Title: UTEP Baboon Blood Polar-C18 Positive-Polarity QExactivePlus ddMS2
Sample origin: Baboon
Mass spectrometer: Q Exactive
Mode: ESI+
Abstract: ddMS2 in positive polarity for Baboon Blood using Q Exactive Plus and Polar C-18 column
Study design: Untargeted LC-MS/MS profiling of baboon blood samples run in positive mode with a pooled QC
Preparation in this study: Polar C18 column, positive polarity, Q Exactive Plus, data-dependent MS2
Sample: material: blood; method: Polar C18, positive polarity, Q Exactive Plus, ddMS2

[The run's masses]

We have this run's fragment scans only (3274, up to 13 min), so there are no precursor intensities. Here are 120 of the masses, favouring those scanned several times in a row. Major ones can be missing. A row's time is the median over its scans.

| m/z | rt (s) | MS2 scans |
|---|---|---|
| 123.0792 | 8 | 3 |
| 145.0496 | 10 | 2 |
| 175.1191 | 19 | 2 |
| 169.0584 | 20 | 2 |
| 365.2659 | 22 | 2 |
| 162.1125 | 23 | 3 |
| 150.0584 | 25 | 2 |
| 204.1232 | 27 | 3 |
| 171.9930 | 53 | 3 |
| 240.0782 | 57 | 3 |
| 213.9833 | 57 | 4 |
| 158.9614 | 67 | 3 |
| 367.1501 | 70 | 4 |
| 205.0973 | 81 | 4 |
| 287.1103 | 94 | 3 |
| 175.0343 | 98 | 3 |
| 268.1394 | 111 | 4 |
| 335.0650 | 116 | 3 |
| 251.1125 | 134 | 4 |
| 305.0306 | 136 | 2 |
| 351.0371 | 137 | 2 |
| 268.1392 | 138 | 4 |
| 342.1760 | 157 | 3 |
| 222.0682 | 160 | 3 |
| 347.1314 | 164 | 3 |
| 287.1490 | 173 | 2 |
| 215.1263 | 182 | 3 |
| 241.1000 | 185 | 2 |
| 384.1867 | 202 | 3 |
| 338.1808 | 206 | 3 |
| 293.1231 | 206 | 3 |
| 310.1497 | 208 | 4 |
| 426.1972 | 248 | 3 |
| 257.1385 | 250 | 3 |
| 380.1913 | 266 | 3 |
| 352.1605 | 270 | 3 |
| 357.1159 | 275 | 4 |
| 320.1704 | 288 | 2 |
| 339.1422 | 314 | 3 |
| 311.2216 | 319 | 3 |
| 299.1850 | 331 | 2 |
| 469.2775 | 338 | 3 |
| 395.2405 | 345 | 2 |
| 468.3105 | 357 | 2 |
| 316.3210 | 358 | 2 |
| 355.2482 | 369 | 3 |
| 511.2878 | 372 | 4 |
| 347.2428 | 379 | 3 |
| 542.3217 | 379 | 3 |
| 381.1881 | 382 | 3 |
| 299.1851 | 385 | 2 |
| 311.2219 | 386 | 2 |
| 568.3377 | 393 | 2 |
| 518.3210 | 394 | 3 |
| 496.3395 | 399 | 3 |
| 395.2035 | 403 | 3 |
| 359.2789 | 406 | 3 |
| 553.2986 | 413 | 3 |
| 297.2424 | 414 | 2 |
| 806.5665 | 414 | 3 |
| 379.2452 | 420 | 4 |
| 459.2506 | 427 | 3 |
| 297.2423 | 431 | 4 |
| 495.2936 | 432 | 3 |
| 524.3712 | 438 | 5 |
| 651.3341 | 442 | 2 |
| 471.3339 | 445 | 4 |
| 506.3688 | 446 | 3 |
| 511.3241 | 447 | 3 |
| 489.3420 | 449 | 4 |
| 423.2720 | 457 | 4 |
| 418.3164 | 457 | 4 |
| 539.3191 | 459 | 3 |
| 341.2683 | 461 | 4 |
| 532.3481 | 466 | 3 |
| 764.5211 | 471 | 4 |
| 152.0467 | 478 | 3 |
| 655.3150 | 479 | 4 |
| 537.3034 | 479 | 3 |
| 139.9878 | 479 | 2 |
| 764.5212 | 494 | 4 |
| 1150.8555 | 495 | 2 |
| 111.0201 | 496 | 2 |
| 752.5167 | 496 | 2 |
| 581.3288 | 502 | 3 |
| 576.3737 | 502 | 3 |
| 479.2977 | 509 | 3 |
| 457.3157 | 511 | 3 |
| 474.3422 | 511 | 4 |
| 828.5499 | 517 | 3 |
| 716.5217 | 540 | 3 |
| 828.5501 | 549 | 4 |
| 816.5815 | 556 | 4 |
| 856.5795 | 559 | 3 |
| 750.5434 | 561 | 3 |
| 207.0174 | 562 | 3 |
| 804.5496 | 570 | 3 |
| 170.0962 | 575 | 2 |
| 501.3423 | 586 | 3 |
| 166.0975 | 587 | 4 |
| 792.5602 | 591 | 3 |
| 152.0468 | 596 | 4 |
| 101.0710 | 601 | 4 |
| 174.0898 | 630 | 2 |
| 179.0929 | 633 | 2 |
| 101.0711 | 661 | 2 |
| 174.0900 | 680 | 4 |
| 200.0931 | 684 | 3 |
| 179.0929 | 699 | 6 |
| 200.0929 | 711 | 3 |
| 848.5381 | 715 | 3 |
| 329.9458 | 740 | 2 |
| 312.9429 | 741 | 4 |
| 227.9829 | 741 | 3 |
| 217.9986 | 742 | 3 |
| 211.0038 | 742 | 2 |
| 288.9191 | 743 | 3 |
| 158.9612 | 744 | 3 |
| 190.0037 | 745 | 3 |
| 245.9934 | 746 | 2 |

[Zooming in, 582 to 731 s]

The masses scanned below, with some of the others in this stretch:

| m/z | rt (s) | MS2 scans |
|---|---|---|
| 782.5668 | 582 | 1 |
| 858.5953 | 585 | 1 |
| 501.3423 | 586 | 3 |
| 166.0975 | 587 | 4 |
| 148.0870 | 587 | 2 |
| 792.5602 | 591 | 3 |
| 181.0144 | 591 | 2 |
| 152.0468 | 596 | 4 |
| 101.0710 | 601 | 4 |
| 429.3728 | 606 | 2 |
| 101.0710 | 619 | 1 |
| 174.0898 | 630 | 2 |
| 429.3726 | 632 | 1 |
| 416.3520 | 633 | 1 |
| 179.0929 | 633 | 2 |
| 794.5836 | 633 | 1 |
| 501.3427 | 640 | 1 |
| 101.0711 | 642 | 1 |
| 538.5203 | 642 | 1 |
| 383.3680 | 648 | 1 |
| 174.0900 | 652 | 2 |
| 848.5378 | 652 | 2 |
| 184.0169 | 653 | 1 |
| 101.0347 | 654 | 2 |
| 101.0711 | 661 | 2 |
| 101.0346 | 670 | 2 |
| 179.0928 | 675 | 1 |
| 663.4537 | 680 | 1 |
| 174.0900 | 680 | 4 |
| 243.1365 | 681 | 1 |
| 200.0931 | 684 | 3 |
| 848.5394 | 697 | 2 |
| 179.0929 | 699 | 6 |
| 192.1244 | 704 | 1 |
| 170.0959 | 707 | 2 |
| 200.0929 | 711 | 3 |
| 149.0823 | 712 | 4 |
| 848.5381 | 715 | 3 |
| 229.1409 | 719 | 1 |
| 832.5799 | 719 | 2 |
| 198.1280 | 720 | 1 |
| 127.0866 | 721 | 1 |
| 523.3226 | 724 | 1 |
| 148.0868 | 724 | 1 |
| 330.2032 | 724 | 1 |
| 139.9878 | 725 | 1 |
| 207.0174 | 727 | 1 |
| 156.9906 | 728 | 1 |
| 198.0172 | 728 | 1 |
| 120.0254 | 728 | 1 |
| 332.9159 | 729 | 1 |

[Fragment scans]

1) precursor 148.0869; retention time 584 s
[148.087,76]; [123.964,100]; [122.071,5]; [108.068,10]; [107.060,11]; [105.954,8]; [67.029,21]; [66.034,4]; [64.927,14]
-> Tentative composition C8H10N3+.

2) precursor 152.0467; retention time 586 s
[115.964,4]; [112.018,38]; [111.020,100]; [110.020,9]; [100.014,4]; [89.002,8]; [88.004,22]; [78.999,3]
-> Tentative composition C6H11KNO+. Another ion of the same compound would help confirm this.
Peaks: m/z 111.020 C4H8KO+ (loss of C2H3N)

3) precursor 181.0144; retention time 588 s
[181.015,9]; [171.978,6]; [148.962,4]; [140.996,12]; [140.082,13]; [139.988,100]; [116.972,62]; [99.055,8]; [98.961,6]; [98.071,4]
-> Likely nickel adduct ion: NiC6H9N3+.

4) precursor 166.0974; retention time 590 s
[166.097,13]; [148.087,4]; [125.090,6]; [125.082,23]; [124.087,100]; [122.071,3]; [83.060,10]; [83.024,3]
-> Ion C8H12N3O+, likely [M+H]+ of C8H11N3O; structure open.
Peaks: m/z 166.097 precursor; m/z 148.087 C8H10N3+ (loss of H2O); m/z 124.087 C6H10N3+ (loss of C2H2O); m/z 83.060 C4H7N2+ (loss of C4H5NO)
Structure candidates for C8H11N3O [M+H]+, most likely first: N-(2,5-dimethylpyrimidin-4-yl)acetamide, CC(=O)Nc1nc(C)ncc1C (in silico) 0.09; CC(=O)Nc1cnc(C)nc1C (in silico) 0.04; CC(=O)Nc1nc(C)cnc1C (in silico) 0.04; none of these 0.83

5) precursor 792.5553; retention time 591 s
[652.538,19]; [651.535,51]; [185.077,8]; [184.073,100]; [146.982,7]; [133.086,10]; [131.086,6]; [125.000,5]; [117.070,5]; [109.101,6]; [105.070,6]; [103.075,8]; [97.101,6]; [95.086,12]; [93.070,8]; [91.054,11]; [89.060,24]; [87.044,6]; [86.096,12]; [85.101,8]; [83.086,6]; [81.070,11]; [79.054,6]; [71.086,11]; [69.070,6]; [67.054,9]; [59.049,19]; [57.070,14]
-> Composition C45H79NO8P+; not identified further. Likely class: Glycerophospholipids. A better scan would help confirm this.
Peaks: m/z 651.535 C43H71O4+ (loss of C2H8NO4P); m/z 184.073 C5H15NO4P+; m/z 131.086 C10H11+; m/z 125.000 C2H6O4P+; m/z 117.070 C9H9+; m/z 109.101 C8H13+; m/z 105.070 C8H9+; m/z 103.075 C5H11O2+; m/z 97.101 C7H13+; m/z 95.086 C7H11+; m/z 93.070 C7H9+; m/z 91.054 C7H7+; m/z 87.044 C4H7O2+; m/z 86.096 C5H12N+; m/z 85.101 C6H13+; m/z 83.086 C6H11+; m/z 81.070 C6H9+; m/z 79.054 C6H7+; m/z 71.086 C5H11+; m/z 69.070 C5H9+; m/z 67.054 C5H7+; m/z 59.049 C3H7O+; m/z 57.070 C4H9+

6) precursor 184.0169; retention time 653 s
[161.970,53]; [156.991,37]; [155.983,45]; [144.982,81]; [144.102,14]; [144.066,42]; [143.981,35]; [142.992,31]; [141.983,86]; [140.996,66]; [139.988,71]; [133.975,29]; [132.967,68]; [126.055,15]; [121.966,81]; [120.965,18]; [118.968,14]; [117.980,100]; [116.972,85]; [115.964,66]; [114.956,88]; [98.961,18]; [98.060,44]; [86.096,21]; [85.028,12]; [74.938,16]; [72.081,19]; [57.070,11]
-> Likely inorganic or metal-containing ion.

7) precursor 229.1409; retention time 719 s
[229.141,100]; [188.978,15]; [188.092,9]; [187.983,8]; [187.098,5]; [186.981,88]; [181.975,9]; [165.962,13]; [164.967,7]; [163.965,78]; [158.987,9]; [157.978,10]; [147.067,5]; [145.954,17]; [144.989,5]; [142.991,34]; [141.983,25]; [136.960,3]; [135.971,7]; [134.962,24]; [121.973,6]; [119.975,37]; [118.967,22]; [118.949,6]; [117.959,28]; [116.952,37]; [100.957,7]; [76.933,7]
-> Likely inorganic or metal-containing ion.

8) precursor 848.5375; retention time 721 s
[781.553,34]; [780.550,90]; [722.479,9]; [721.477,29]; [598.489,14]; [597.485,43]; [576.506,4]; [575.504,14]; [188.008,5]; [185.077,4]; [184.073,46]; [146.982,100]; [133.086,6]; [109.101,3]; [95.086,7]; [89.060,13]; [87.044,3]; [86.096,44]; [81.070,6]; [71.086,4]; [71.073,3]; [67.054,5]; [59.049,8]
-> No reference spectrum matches. No formula scored well. Low-mass fragments fit 133.086 C6H13O3+, 95.086 C7H11+, 89.060 C4H9O2+, 86.096 C5H12N+, 81.070 C6H9+, 67.054 C5H7+, 59.049 C3H7O+.

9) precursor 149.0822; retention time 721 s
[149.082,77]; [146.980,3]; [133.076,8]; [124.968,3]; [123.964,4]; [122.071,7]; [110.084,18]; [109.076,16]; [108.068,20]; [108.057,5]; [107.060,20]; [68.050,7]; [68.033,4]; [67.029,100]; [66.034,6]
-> Ion C7H9N4+, likely [M+H]+ of C7H8N4; structure open.
Peaks: m/z 149.082 precursor; m/z 122.071 C6H8N3+ (loss of HCN); m/z 109.076 C6H9N2+ (loss of CN2); m/z 108.068 C6H8N2+•; m/z 107.060 C6H7N2+ (loss of CH2N2); m/z 68.050 C4H6N+ (loss of C3H3N3); m/z 67.029 C3H3N2+ (loss of C4H6N2); m/z 66.034 C4H4N+ (loss of C3H5N3)
Structure candidates for C7H8N4 [M+H]+, most likely first: (4,6-Dimethylpyrimidin-2-yl)cyanamide, Cc1cc(C)nc(NC#N)n1 0.04; (2,6-dimethylpyrimidin-4-yl)cyanamide, Cc1cc(NC#N)nc(C)n1 0.04; 5,7-dimethyl-[1,2,4]triazolo[1,5-a]pyrimidine, Cc1cc(C)n2ncnc2n1 0.04; none of these 0.88

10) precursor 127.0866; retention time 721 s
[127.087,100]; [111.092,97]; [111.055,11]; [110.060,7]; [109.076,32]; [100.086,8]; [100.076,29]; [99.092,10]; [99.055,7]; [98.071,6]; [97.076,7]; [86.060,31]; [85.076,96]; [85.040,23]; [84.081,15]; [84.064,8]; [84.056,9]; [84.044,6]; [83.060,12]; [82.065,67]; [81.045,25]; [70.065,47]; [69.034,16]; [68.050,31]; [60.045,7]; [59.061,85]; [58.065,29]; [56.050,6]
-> Composition C6H11N2O+; not identified further.
Peaks: m/z 127.087 precursor; m/z 111.055 C5H7N2O+ (loss of CH4); m/z 110.060 C6H8NO+ (loss of NH3); m/z 109.076 C6H9N2+ (loss of H2O); m/z 100.076 C5H10NO+ (loss of HCN); m/z 99.092 C5H11N2+ (loss of CO); m/z 99.055 C4H7N2O+ (loss of C2H4); m/z 97.076 C5H9N2+ (loss of CH2O); m/z 86.060 C4H8NO+ (loss of C2H3N); m/z 85.076 C4H9N2+ (loss of C2H2O); m/z 85.040 C3H5N2O+ (loss of C3H6); m/z 84.081 C5H10N+ (loss of HNCO); m/z 84.044 C4H6NO+ (loss of C2H5N); m/z 83.060 C4H7N2+ (loss of C2H4O); m/z 82.065 C5H8N+ (loss of CH3NO); m/z 81.045 C4H5N2+ (loss of C2H6O); m/z 70.065 C4H8N+ (loss of C2H3NO); m/z 69.034 C4H5O+ (loss of C2H6N2); m/z 68.050 C4H6N+ (loss of C2H5NO); m/z 60.045 C2H6NO+ (loss of C4H5N); m/z 59.061 C2H7N2+ (loss of C4H4O); m/z 58.065 C3H8N+ (loss of C3H3NO); m/z 56.050 C3H6N+ (loss of C3H5NO)

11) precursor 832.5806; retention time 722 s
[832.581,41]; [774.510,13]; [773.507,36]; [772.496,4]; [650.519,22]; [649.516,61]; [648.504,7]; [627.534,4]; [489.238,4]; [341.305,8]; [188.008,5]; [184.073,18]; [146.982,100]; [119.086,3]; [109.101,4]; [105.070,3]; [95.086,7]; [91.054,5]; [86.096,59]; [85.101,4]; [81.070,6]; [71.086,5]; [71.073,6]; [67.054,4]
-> Ion C46H84NNaO8P+, likely [M+Na]+ of C46H84NO8P; structure open. Likely class: Glycerophospholipids.
Peaks: m/z 832.581 precursor; m/z 773.507 C43H75NaO8P+ (loss of C3H9N); m/z 489.238 C25H39NaO6P+; m/z 341.305 C21H41O3+; m/z 188.008 C4H8NNaO4P+; m/z 146.982 C2H5NaO4P+; m/z 95.086 C7H11+; m/z 91.054 C7H7+; m/z 86.096 C5H12N+; m/z 81.070 C6H9+; m/z 71.086 C5H11+; m/z 67.054 C5H7+

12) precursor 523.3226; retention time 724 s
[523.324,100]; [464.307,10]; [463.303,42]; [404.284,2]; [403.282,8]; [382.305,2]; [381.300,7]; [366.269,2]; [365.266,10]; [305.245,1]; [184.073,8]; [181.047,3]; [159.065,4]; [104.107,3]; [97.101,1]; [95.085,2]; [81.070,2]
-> Ion C27H48NaO8+, likely [M+Na]+ of C27H48O8; structure open.
Peaks: m/z 523.324 precursor; m/z 463.303 C25H44NaO6+ (loss of C2H4O2); m/z 403.282 C23H40NaO4+ (loss of C4H8O4); m/z 381.300 C23H41O4+ (loss of C4H7NaO4); m/z 365.266 C20H38NaO4+ (loss of C7H10O4); m/z 181.047 C7H10NaO4+; m/z 159.065 C7H11O4+; m/z 95.085 C7H11+
Structure candidates for C27H48O8 [M+Na]+, most likely first: 2,3-diacetyloxypropyl 12-acetyloxyoctadecanoate, CCCCCCC(CCCCCCCCCCC(=O)OCC(COC(C)=O)OC(C)=O)OC(C)=O 0.18; CCCCCCCC(CCCCCCCCCC(=O)OCC(COC(C)=O)OC(C)=O)OC(C)=O 0.09; 2,3-diacetyloxypropyl 3-acetyloxyoctadecanoate, CCCCCCCCCCCCCCCC(CC(=O)OCC(COC(C)=O)OC(C)=O)OC(C)=O 0.05; 1,3-diacetyloxypropan-2-yl 12-acetyloxyoctadecanoate, CCCCCCC(CCCCCCCCCCC(=O)OC(COC(C)=O)COC(C)=O)OC(C)=O 0.05; 1,3-diacetyloxypropan-2-yl 9-acetyloxyoctadecanoate, CCCCCCCCCC(CCCCCCCC(=O)OC(COC(C)=O)COC(C)=O)OC(C)=O 0.04; none of these 0.59

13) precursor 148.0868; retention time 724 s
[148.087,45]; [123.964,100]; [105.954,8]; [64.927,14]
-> Composition C8H10N3+; not identified further. Another ion of the same compound would help confirm this. Some main peaks are unassigned, so the spectrum may be mixed.

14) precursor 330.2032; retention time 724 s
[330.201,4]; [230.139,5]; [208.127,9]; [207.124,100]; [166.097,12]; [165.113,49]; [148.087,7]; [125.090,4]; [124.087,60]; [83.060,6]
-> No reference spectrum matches. No formula scored well. Low-mass fragments fit 166.097 C8H12N3O+, 165.113 C8H13N4+, 124.087 C6H10N3+, 83.060 C4H7N2+.

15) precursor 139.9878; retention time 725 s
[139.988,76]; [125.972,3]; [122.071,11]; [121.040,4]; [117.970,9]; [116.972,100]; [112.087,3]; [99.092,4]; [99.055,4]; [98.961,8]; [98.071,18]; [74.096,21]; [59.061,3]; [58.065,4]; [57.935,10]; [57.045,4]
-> Likely inorganic or metal-containing ion. A better scan would help confirm this.

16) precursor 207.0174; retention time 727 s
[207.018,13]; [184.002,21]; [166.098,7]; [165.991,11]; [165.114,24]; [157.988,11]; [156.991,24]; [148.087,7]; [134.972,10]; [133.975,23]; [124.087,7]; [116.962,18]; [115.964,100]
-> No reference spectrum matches. No formula scored well.

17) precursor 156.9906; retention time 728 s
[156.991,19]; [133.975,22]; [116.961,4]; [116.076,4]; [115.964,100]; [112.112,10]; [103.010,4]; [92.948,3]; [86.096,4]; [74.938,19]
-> Likely inorganic or metal-containing ion.

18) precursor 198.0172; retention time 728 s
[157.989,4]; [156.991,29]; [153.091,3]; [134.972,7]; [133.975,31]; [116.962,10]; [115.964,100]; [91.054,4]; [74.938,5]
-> Likely inorganic or metal-containing ion.

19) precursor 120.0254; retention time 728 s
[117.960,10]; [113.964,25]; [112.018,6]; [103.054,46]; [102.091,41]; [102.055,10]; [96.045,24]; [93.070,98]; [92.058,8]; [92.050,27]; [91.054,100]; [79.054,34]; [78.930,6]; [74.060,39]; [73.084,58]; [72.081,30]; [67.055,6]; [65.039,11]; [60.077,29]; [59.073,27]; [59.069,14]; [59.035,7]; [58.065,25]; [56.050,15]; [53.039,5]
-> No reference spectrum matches. No formula scored well.

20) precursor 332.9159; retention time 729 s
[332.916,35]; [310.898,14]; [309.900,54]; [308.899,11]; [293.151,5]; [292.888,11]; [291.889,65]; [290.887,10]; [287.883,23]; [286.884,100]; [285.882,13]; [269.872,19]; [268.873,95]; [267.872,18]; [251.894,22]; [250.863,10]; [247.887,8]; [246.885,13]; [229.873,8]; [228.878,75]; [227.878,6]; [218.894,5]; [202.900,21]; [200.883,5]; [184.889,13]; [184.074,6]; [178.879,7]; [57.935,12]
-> Likely inorganic or metal-containing ion.

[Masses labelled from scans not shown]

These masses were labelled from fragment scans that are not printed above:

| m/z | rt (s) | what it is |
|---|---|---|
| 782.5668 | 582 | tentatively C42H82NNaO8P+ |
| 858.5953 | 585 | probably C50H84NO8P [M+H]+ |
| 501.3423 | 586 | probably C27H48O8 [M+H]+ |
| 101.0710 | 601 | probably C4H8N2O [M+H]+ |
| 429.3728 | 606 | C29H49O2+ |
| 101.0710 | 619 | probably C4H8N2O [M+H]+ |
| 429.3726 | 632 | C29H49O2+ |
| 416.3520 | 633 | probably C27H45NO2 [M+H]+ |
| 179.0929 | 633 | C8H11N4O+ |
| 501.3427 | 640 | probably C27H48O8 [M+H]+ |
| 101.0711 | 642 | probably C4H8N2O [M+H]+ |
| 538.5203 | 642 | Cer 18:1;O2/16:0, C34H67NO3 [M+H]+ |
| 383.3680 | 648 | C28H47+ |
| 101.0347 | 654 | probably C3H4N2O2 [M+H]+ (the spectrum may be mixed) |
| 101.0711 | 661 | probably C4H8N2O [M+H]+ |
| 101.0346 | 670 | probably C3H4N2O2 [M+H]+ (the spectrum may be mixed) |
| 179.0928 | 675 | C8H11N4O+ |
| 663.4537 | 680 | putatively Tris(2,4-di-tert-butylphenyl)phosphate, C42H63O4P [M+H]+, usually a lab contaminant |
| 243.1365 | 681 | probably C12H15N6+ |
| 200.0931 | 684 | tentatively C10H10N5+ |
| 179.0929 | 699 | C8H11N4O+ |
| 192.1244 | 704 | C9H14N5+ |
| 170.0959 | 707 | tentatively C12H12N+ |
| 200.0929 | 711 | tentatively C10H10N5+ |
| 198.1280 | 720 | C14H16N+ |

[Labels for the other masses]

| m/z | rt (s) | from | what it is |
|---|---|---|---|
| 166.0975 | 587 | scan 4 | probably C8H11N3O [M+H]+ |
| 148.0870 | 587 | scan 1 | tentatively C8H10N3+ |
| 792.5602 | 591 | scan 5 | probably C45H79NO8P+ |
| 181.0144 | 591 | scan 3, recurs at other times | probably a nickel adduct ion (perhaps background, or a peak's tail) |
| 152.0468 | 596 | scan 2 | tentatively C6H11KNO+ |
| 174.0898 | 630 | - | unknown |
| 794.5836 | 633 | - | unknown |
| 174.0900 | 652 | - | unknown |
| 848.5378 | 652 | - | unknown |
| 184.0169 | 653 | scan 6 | probably an inorganic or metal-containing ion |
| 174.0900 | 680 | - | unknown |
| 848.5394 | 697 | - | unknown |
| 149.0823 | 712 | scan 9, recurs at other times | probably C7H8N4 [M+H]+ (perhaps background, or a peak's tail) |
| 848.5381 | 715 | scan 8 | unknown |
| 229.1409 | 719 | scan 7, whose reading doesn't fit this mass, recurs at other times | unknown (perhaps background, or a peak's tail) |
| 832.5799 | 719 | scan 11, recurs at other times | probably C46H84NO8P [M+Na]+ (perhaps background, or a peak's tail) |
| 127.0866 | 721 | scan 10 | C6H11N2O+ |
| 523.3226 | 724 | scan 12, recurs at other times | probably C27H48O8 [M+Na]+ (perhaps background, or a peak's tail) |
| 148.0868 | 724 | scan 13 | probably C8H10N3+ (the spectrum may be mixed) |
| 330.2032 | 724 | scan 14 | unknown |
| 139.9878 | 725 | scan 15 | probably an inorganic or metal-containing ion |
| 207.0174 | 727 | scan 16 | unknown |
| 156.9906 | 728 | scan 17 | probably an inorganic or metal-containing ion |
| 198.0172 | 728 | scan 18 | probably an inorganic or metal-containing ion |
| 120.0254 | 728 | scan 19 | unknown |
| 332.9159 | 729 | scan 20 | probably an inorganic or metal-containing ion |